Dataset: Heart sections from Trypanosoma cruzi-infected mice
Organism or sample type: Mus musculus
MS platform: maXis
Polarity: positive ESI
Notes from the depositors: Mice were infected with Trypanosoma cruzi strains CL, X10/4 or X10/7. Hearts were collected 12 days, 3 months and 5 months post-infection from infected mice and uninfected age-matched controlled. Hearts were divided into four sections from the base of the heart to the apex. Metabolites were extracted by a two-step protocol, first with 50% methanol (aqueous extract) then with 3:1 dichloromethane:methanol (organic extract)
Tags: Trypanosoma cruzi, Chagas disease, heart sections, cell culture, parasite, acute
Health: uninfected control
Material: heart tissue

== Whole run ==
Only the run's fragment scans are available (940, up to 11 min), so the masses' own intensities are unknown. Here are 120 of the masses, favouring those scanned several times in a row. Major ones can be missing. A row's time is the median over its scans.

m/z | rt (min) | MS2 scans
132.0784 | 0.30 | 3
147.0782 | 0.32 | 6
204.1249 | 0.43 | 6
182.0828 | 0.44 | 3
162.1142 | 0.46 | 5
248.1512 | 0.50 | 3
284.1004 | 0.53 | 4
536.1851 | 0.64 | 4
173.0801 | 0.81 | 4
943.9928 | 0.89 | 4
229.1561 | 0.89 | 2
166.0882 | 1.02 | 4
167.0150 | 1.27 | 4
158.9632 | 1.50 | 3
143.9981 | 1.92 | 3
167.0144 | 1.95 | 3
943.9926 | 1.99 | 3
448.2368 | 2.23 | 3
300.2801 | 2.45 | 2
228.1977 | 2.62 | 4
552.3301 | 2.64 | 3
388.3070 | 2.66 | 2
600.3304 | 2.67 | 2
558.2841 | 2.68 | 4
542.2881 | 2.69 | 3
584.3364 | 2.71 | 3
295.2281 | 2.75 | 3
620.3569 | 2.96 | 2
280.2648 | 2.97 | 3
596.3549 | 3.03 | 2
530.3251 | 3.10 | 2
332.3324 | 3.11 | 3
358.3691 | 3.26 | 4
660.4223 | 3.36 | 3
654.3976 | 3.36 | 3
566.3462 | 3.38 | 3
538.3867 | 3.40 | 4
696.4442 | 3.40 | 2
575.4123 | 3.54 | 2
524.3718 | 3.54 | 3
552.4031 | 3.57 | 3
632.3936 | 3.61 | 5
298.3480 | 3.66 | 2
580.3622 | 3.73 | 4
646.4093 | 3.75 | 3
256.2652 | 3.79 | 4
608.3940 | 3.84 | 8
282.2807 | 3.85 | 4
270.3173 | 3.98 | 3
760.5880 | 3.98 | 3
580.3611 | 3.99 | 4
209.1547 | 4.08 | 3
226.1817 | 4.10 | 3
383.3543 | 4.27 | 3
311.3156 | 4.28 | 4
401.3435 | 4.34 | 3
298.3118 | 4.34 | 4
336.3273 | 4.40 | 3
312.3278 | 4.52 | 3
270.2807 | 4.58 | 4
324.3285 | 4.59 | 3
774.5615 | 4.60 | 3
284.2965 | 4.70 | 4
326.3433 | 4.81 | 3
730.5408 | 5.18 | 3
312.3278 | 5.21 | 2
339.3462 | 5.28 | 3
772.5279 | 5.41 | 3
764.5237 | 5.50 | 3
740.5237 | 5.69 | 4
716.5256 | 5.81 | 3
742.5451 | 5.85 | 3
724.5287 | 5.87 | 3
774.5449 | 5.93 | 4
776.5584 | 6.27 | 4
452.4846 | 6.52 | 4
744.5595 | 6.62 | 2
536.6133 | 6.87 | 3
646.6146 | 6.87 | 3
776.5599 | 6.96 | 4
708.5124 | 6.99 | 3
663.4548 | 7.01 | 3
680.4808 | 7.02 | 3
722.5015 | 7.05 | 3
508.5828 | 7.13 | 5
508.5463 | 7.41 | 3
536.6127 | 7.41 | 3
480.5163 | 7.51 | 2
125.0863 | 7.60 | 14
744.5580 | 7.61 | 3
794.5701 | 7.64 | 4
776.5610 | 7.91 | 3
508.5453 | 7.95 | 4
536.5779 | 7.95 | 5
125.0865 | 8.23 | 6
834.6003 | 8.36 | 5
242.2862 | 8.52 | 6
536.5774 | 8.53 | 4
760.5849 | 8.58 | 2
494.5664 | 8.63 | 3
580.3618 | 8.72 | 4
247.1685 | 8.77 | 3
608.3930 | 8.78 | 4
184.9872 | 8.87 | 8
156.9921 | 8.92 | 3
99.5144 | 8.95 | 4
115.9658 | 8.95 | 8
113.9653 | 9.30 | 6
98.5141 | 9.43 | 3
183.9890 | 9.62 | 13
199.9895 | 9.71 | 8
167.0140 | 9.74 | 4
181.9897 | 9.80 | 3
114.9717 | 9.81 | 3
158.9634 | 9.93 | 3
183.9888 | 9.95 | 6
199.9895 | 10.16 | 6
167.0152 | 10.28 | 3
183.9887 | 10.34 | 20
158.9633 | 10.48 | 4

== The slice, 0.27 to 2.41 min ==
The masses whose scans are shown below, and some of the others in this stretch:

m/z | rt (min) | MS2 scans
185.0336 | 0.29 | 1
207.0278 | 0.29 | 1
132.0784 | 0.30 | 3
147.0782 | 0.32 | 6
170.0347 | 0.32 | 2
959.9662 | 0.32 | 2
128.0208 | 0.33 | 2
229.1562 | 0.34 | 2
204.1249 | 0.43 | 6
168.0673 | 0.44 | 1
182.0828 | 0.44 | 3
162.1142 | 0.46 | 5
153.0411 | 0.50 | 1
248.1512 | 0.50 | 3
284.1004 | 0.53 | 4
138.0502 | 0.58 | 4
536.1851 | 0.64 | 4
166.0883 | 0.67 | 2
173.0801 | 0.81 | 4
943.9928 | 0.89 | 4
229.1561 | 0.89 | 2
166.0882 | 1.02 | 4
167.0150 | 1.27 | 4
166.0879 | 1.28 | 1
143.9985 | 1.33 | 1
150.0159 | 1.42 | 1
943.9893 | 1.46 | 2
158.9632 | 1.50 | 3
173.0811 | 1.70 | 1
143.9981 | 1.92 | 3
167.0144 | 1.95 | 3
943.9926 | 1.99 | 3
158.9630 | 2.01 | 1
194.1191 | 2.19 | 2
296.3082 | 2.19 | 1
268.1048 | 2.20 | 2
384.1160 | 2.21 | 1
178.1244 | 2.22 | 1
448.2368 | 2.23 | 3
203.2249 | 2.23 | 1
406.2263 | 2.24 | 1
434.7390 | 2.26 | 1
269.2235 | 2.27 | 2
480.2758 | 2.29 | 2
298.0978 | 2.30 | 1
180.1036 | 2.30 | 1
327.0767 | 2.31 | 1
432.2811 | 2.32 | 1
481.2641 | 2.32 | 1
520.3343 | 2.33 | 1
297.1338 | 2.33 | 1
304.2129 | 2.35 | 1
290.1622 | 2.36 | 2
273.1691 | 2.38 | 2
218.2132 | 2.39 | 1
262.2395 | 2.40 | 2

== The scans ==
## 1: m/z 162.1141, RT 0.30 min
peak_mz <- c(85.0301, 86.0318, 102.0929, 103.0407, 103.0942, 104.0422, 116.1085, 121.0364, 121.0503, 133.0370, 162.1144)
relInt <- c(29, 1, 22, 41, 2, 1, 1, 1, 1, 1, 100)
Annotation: The ion is C7H16NO3+. Likely class: Organonitrogen compounds.
Annotated peaks: 85.0301: C4H5O2+ | 102.0929: C5H12NO+ (C2H4O2 lost) | 103.0407: C4H7O3+ (C3H9N lost) | 162.1144: C7H16NO3+ (precursor)

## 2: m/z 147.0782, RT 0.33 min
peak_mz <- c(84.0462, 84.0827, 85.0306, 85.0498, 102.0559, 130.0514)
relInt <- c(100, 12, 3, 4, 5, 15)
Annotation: [M+H]+, C5H10N2O3, N=C(O)CCC(N)C(=O)O, Glutamine [level 2]. (Organic acids and derivatives > Carboxylic acids and derivatives).
Annotated peaks: 84.0462: C4H6NO+ (CH5NO2 lost) | 85.0306: C4H5O2+ (CH6N2O lost) | 102.0559: C4H8NO2+ (CH3NO lost) | 130.0514: C5H8NO3+ (NH3 lost)

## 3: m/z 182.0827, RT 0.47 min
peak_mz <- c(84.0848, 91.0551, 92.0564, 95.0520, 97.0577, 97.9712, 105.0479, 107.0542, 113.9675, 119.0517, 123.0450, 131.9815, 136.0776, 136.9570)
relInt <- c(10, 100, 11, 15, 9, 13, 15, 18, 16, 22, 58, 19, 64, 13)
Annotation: Likely formula C9H11NO3 ([M+H]+, ion C9H12NO3+). Likely class: Carboxylic acids and derivatives.
Annotated peaks: 91.0551: C7H7+ (C2H5NO3 lost) | 119.0517: C8H7O+ (CH5NO2 lost) | 123.0450: C7H7O2+ (C2H5NO lost) | 136.0776: C8H10NO+ (CH2O2 lost)
Chance of each structure for C9H11NO3 [M+H]+: Tyrosine, NC(Cc1ccc(O)cc1)C(=O)O (21%) | 3-Hydroxyphenylalanine, NC(Cc1cccc(O)c1)C(=O)O (4%) | o-Tyrosine, NC(Cc1ccccc1O)C(=O)O (3%) | something else (72%)

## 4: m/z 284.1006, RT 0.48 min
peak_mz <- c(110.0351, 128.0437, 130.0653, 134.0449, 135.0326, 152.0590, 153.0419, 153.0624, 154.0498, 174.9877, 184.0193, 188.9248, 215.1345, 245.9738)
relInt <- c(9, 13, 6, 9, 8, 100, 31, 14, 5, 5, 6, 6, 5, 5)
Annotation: Likely formula C10H13N5O5 ([M+H]+, ion C10H14N5O5+). Likely class: Purine nucleosides.
Annotated peaks: 110.0351: C4H4N3O+ | 134.0449: C4H8NO4+ | 152.0590: C5H6N5O+ | 153.0419: C5H5N4O2+
Chance of each structure for C10H13N5O5 [M+H]+: Guanosine, Nc1nc2c(ncn2C2OC(CO)C(O)C2O)c(=O)[nH]1 (39%) | something else (61%)

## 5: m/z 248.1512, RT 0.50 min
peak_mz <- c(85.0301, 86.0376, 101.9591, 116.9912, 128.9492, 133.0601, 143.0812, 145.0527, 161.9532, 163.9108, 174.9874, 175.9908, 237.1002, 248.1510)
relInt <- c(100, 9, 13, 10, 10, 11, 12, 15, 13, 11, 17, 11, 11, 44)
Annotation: Ion formula probably C11H22NO5+.

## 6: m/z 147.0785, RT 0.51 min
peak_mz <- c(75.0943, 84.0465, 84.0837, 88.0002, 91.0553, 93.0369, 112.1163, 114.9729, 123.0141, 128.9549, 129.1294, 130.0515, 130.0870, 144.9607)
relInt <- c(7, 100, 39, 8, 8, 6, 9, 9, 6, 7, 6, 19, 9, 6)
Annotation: Small ions: 91.0553 C7H7+, 84.0465 C4H6NO+.

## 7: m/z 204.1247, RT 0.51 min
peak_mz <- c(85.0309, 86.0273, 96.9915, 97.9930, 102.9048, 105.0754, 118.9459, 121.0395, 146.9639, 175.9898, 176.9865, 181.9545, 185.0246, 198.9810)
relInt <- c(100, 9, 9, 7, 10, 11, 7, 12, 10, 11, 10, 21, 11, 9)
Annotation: The ion is C9H18NO4+. A better scan would help confirm this. Much of the strong signal is not assigned to this ion.

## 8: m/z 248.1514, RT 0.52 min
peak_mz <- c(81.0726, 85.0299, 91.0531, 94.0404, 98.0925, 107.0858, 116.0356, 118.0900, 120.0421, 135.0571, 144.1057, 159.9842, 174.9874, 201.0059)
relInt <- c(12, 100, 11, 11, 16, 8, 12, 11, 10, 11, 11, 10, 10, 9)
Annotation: Likely formula C11H21NO5 ([M+H]+, ion C11H22NO5+). A better scan would help confirm this.
Annotated peaks: 85.0299: C4H5O2+ | 107.0858: C8H11+ | 116.0356: C4H6NO3+

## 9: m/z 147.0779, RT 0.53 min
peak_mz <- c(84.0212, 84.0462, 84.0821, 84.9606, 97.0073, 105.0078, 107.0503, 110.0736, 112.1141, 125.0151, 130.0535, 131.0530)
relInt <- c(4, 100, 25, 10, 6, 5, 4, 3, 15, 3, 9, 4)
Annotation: [M+H]+ of C5H10N2O3, probably Glutamine, NC(=O)CCC(N)C(=O)O. Likely class: Carboxylic acids and derivatives. A better scan would help confirm this.
Annotated peaks: 84.0462: C4H6NO+ (CH5NO2 lost)
Chance of each structure for C5H10N2O3 [M+H]+: Glutamine, NC(=O)CCC(N)C(=O)O (83%) | something else (17%)

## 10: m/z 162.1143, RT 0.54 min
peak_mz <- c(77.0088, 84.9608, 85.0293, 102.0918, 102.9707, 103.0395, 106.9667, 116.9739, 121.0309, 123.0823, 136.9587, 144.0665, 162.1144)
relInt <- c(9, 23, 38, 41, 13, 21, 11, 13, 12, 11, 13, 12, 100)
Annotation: The ion is C7H16NO3+. A better scan would help confirm this.

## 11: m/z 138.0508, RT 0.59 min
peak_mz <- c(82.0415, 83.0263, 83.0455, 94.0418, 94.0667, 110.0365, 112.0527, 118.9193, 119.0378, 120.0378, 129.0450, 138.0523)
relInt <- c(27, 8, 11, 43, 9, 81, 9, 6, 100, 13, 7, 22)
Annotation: Likely formula C5H4N4O ([M+H]+, ion C5H5N4O+). What was isolated is the M+1 isotope of that ion.

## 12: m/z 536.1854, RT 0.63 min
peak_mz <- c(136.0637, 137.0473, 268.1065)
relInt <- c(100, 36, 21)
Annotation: Ranked ion formulas (unconfirmed): C17H35N3O14P+ 0.09.

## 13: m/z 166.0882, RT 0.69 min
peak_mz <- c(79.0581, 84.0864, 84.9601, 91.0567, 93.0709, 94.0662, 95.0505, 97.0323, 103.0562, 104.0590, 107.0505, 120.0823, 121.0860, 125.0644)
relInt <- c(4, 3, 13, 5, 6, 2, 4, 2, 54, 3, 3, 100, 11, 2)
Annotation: Level 2: Phenylalanine | C9H11NO2 | [M+H]+ | NC(Cc1ccccc1)C(=O)O. Class: Organic acids and derivatives > Carboxylic acids and derivatives.
Annotated peaks: 91.0567: C7H7+ benzyl/tropylium | 93.0709: C7H9+ (C2H3NO2 lost) | 95.0505: C6H7O+ (C3H5NO lost) | 103.0562: C8H7+ (CH5NO2 lost) | 107.0505: C7H7O+ (C2H5NO lost) | 120.0823: C8H10N+ phenylalanine immonium

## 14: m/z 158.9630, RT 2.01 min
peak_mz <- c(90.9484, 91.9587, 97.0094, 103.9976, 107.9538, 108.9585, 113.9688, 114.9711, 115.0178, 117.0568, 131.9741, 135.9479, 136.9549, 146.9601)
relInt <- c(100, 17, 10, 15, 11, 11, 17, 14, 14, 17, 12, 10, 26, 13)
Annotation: Reads as salt cluster ion. A better scan would help confirm this.

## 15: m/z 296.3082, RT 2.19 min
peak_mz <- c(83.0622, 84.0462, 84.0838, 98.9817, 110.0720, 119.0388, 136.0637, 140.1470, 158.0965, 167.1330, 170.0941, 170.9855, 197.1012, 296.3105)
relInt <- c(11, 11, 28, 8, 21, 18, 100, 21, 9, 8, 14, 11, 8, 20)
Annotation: Small ions: 84.0462 C4H6NO+, 83.0622 C4H7N2+.

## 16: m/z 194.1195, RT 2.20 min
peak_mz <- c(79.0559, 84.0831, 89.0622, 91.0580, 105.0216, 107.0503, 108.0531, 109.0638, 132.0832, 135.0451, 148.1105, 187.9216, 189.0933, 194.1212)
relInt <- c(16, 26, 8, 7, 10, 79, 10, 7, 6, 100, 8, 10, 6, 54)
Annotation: Likely formula C11H15NO2 ([M+H]+, ion C11H16NO2+).
Annotated peaks: 79.0559: C6H7+ | 84.0831: C5H10N+ | 107.0503: C7H7O+ (C4H9NO lost) | 132.0832: C9H10N+ (C2H6O2 lost) | 135.0451: C8H7O2+ (C3H9N lost) | 194.1212: C11H16NO2+ (precursor)

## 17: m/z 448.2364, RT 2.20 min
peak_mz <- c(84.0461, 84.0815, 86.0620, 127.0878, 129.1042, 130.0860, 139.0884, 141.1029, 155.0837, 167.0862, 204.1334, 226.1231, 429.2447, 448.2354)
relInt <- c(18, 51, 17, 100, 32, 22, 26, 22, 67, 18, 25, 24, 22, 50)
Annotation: Small ions: 86.0620 C4H8NO+, 84.0815 C5H10N+, 84.0461 C4H6NO+.

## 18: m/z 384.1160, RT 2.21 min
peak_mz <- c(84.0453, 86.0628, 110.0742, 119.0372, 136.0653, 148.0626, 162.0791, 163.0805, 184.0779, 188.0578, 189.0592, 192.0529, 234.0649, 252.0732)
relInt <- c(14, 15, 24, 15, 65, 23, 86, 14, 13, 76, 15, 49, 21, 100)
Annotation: C14H17N5O8, [M+H]+: S-N6-succinyladenosine or an isomer (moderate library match). O=C(O)CC(Nc1ncnc2c1ncn2C1OC(CO)C(O)C1O)C(=O)O. Class: Nucleosides, nucleotides, and analogues / Purine nucleosides.
Annotated peaks: 119.0372: C5H3N4+

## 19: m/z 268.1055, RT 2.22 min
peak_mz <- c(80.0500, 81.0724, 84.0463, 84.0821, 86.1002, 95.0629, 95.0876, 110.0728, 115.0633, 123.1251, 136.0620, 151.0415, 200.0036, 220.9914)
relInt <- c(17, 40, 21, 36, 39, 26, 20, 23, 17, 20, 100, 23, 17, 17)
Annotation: The ion is C10H14N5O4+. A better scan would help confirm this.

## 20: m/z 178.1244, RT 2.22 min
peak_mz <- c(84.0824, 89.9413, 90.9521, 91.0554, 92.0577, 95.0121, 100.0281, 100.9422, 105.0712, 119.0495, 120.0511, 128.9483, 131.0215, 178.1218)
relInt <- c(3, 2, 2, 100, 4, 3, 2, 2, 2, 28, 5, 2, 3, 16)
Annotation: The ion is C11H16NO+. A better scan would help confirm this.
Annotated peaks: 91.0554: C7H7+ (C4H9NO lost) | 119.0495: C8H7O+ (C3H9N lost)
Chance of each structure for C11H16NO [M]+: (2-formylphenyl)methyl-trimethylazanium, C[N+](C)(C)Cc1ccccc1C=O (31%) | (4-formylphenyl)methyl-trimethylazanium, C[N+](C)(C)Cc1ccc(C=O)cc1 (20%) | trimethyl-(2-oxo-1-phenylethyl)azanium, C[N+](C)(C)C(C=O)c1ccccc1 (4%) | trimethyl(phenacyl)azanium, C[N+](C)(C)CC(=O)c1ccccc1 (4%) | something else (41%)

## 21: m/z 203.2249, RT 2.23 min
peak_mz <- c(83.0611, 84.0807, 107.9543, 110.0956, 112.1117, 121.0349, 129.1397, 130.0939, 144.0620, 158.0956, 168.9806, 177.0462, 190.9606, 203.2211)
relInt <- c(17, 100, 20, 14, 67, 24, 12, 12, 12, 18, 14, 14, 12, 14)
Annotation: The ion is C10H27N4+. A better scan would help confirm this. Much of the strong signal is not assigned to this ion.

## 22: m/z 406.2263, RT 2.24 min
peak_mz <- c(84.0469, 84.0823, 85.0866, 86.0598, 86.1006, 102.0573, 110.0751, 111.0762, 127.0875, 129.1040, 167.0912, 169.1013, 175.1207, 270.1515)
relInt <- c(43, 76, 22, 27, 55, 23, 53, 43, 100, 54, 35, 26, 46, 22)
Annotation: Small ions: 102.0573 C4H8NO2+, 86.0598 C4H8NO+, 84.0823 C5H10N+.

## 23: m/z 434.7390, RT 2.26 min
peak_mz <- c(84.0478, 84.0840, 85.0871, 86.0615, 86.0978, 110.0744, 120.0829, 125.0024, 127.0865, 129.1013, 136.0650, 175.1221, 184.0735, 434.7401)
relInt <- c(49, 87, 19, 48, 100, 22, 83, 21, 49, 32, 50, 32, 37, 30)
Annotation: Small ions: 86.0978 C5H12N+, 86.0615 C4H8NO+.

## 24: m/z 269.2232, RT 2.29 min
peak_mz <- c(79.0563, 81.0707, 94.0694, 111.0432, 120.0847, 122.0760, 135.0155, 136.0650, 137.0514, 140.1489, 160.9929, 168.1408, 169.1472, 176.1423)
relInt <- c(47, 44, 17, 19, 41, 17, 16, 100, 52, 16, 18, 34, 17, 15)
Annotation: Small ions: 79.0563 C6H7+.

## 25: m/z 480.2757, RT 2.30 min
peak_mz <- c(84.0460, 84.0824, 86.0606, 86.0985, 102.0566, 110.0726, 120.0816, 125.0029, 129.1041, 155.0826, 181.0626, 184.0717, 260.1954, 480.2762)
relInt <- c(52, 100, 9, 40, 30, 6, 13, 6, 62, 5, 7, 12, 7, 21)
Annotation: Small ions: 102.0566 C4H8NO2+, 86.0985 C5H12N+, 86.0606 C4H8NO+, 84.0824 C5H10N+, 84.0460 C4H6NO+.

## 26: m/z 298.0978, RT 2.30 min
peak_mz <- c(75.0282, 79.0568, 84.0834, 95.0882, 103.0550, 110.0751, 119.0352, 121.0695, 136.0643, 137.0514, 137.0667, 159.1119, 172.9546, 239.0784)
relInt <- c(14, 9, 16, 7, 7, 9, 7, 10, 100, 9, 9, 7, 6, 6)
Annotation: [M+H]+ of C11H15N5O3S; a weak lead is 5'-methylthioadenosine, CSCC1OC(n2cnc3c(N)ncnc32)C(O)C1O or something close to it. Likely class: 5'-deoxyribonucleosides.
Annotated peaks: 75.0282: C3H7S+ | 103.0550: C8H7+ | 119.0352: C5H3N4+ | 121.0695: C5H13OS+
Chance of each structure for C11H15N5O3S [M+H]+: 5'-methylthioadenosine, CSCC1OC(n2cnc3c(N)ncnc32)C(O)C1O (45%) | CSC1C(O)C(CO)OC1n1cnc2c(N)ncnc21 (5%) | something else (50%)

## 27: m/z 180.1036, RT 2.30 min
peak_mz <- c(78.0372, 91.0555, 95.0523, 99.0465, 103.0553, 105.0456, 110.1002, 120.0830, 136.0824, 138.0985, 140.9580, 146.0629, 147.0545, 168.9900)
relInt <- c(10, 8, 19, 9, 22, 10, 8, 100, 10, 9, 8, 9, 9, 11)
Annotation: Likely formula C10H13NO2 ([M+H]+, ion C10H14NO2+).
Annotated peaks: 91.0555: C7H7+ (C3H7NO2 lost) | 99.0465: C5H7O2+ (C5H7N lost) | 103.0553: C8H7+ (C2H7NO2 lost) | 120.0830: C8H10N+ (C2H4O2 lost) | 146.0629: C9H8NO+

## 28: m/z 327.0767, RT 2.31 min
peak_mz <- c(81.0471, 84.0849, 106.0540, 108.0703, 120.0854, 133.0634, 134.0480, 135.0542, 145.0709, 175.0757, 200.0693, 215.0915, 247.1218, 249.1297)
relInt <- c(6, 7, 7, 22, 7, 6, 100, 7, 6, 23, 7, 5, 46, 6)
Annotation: Ranked ion formulas (unconfirmed): C12H15N4O5S+ 0.17. Losses from the precursor: SO3 to 247.1218. Small ions: 81.0471 C4H5N2+.

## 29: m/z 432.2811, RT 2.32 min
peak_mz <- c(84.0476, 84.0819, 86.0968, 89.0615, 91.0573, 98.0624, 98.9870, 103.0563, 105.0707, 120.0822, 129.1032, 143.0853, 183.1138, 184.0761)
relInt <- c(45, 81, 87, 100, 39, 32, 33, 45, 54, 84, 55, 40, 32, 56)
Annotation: Small ions: 120.0822 C8H10N+, 98.0624 C5H8NO+, 89.0615 C4H9O2+, 86.0968 C5H12N+, 84.0819 C5H10N+.

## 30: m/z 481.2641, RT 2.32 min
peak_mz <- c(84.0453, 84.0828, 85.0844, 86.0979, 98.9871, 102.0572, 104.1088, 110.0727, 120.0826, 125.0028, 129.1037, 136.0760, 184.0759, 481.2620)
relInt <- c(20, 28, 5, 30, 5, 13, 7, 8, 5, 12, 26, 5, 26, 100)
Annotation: Small ions: 104.1088 C5H14NO+, 102.0572 C4H8NO2+, 86.0979 C5H12N+, 84.0828 C5H10N+.

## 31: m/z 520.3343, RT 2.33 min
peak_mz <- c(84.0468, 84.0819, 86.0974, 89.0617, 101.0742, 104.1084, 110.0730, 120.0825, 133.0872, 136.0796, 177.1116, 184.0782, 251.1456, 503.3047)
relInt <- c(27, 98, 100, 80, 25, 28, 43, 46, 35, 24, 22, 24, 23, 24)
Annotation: Ion formula probably C22H50NO12+.
Annotated peaks: 89.0617: C4H9O2+ | 133.0872: C6H13O3+ | 184.0782: C12H10NO+ | 251.1456: C18H19O+

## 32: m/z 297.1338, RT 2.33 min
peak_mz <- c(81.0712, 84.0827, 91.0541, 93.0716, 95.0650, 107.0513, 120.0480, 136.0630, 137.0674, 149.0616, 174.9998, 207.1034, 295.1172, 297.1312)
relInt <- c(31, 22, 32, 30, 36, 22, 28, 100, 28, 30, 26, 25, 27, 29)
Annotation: Small ions: 93.0716 C7H9+, 84.0827 C5H10N+, 81.0712 C6H9+.

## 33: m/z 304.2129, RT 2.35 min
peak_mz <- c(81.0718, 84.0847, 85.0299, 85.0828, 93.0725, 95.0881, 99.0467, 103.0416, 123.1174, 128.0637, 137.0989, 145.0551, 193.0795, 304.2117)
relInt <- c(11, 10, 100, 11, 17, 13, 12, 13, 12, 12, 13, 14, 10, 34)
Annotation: The ion is C15H30NO5+. Likely class: Fatty Acyls. A better scan would help confirm this.
Annotated peaks: 81.0718: C6H9+ | 85.0299: C4H5O2+ | 123.1174: C9H15+ | 137.0989: C9H13O+ | 304.2117: C15H30NO5+ (precursor)

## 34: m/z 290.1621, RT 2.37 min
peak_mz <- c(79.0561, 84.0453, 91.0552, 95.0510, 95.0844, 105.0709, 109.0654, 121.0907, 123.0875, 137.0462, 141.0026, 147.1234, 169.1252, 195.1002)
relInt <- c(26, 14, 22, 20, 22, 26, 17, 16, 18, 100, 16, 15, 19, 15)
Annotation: Ion formula probably C13H24NO6+. A better scan would help confirm this.
Annotated peaks: 79.0561: C6H7+ | 84.0453: C4H6NO+ | 91.0552: C7H7+ | 95.0510: C6H7O+ | 105.0709: C8H9+ | 109.0654: C7H9O+ | 137.0462: C4H9O5+ | 169.1252: C10H17O2+

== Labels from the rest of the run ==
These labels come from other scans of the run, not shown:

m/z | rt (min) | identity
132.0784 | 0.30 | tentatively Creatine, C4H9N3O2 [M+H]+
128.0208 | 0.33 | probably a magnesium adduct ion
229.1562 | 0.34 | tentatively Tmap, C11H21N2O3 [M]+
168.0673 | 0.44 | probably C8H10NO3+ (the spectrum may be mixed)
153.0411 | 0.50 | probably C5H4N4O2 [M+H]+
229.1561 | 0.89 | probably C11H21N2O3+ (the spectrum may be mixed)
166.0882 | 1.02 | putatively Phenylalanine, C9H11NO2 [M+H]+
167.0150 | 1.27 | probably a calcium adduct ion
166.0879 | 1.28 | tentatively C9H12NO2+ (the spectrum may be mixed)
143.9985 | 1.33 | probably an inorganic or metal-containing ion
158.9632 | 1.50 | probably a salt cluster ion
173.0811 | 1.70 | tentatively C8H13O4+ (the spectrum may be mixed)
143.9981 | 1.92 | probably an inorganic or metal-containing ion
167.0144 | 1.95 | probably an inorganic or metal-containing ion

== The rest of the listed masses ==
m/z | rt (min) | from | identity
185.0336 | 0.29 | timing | probably [M+K]+ of the molecule that gives 147.0782 (putatively Glutamine)
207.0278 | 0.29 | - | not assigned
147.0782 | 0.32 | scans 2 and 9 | putatively Glutamine, C5H10N2O3 [M+H]+
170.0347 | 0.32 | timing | probably [M+K]+ of the molecule that gives 132.0784 (tentatively Creatine)
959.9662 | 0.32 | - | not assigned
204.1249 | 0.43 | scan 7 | probably C9H18NO4+ (the spectrum may be mixed)
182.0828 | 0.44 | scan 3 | probably C9H11NO3 [M+H]+
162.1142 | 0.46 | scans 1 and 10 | C7H16NO3+
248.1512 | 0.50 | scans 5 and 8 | probably C11H21NO5 [M+H]+
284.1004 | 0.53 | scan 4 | probably C10H13N5O5 [M+H]+
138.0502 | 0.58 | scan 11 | perhaps an isotope peak of C5H5N4O+
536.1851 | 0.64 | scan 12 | not assigned
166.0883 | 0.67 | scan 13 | putatively Phenylalanine, C9H11NO2 [M+H]+
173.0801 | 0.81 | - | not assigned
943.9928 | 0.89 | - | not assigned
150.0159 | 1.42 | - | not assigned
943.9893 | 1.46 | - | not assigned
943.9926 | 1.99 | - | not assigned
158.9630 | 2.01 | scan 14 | probably a salt cluster ion
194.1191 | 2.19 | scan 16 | probably C11H15NO2 [M+H]+
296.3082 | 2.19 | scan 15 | not assigned
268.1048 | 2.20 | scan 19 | probably C10H14N5O4+
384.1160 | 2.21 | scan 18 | tentatively S-N6-succinyladenosine or an isomer, C14H17N5O8 [M+H]+
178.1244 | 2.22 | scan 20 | probably C11H16NO+
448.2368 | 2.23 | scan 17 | not assigned
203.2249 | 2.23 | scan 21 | probably C10H27N4+ (the spectrum may be mixed)
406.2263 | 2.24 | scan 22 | not assigned
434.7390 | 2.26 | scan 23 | not assigned
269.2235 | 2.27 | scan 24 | not assigned
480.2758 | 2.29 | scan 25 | not assigned
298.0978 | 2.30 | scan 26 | tentatively 5'-methylthioadenosine or an isomer, C11H15N5O3S [M+H]+
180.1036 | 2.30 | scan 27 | probably C10H13NO2 [M+H]+
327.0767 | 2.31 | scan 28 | not assigned
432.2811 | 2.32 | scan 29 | not assigned
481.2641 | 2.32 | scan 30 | not assigned
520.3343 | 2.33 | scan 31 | tentatively C22H50NO12+
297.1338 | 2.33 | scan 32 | not assigned
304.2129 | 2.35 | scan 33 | probably C15H30NO5+
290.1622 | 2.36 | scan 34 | tentatively C13H24NO6+
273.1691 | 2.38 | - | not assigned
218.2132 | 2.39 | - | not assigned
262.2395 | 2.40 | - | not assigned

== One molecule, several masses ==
- At 0.30 min, 2 masses probably come from one molecule, tentatively Creatine (C4H9N3O2): 132.0784 [M+H]+ and 170.0347 [M+K]+.
- At 0.32 min, 2 masses probably come from one molecule, putatively Glutamine (C5H10N2O3): 147.0782 [M+H]+ and 185.0336 [M+K]+.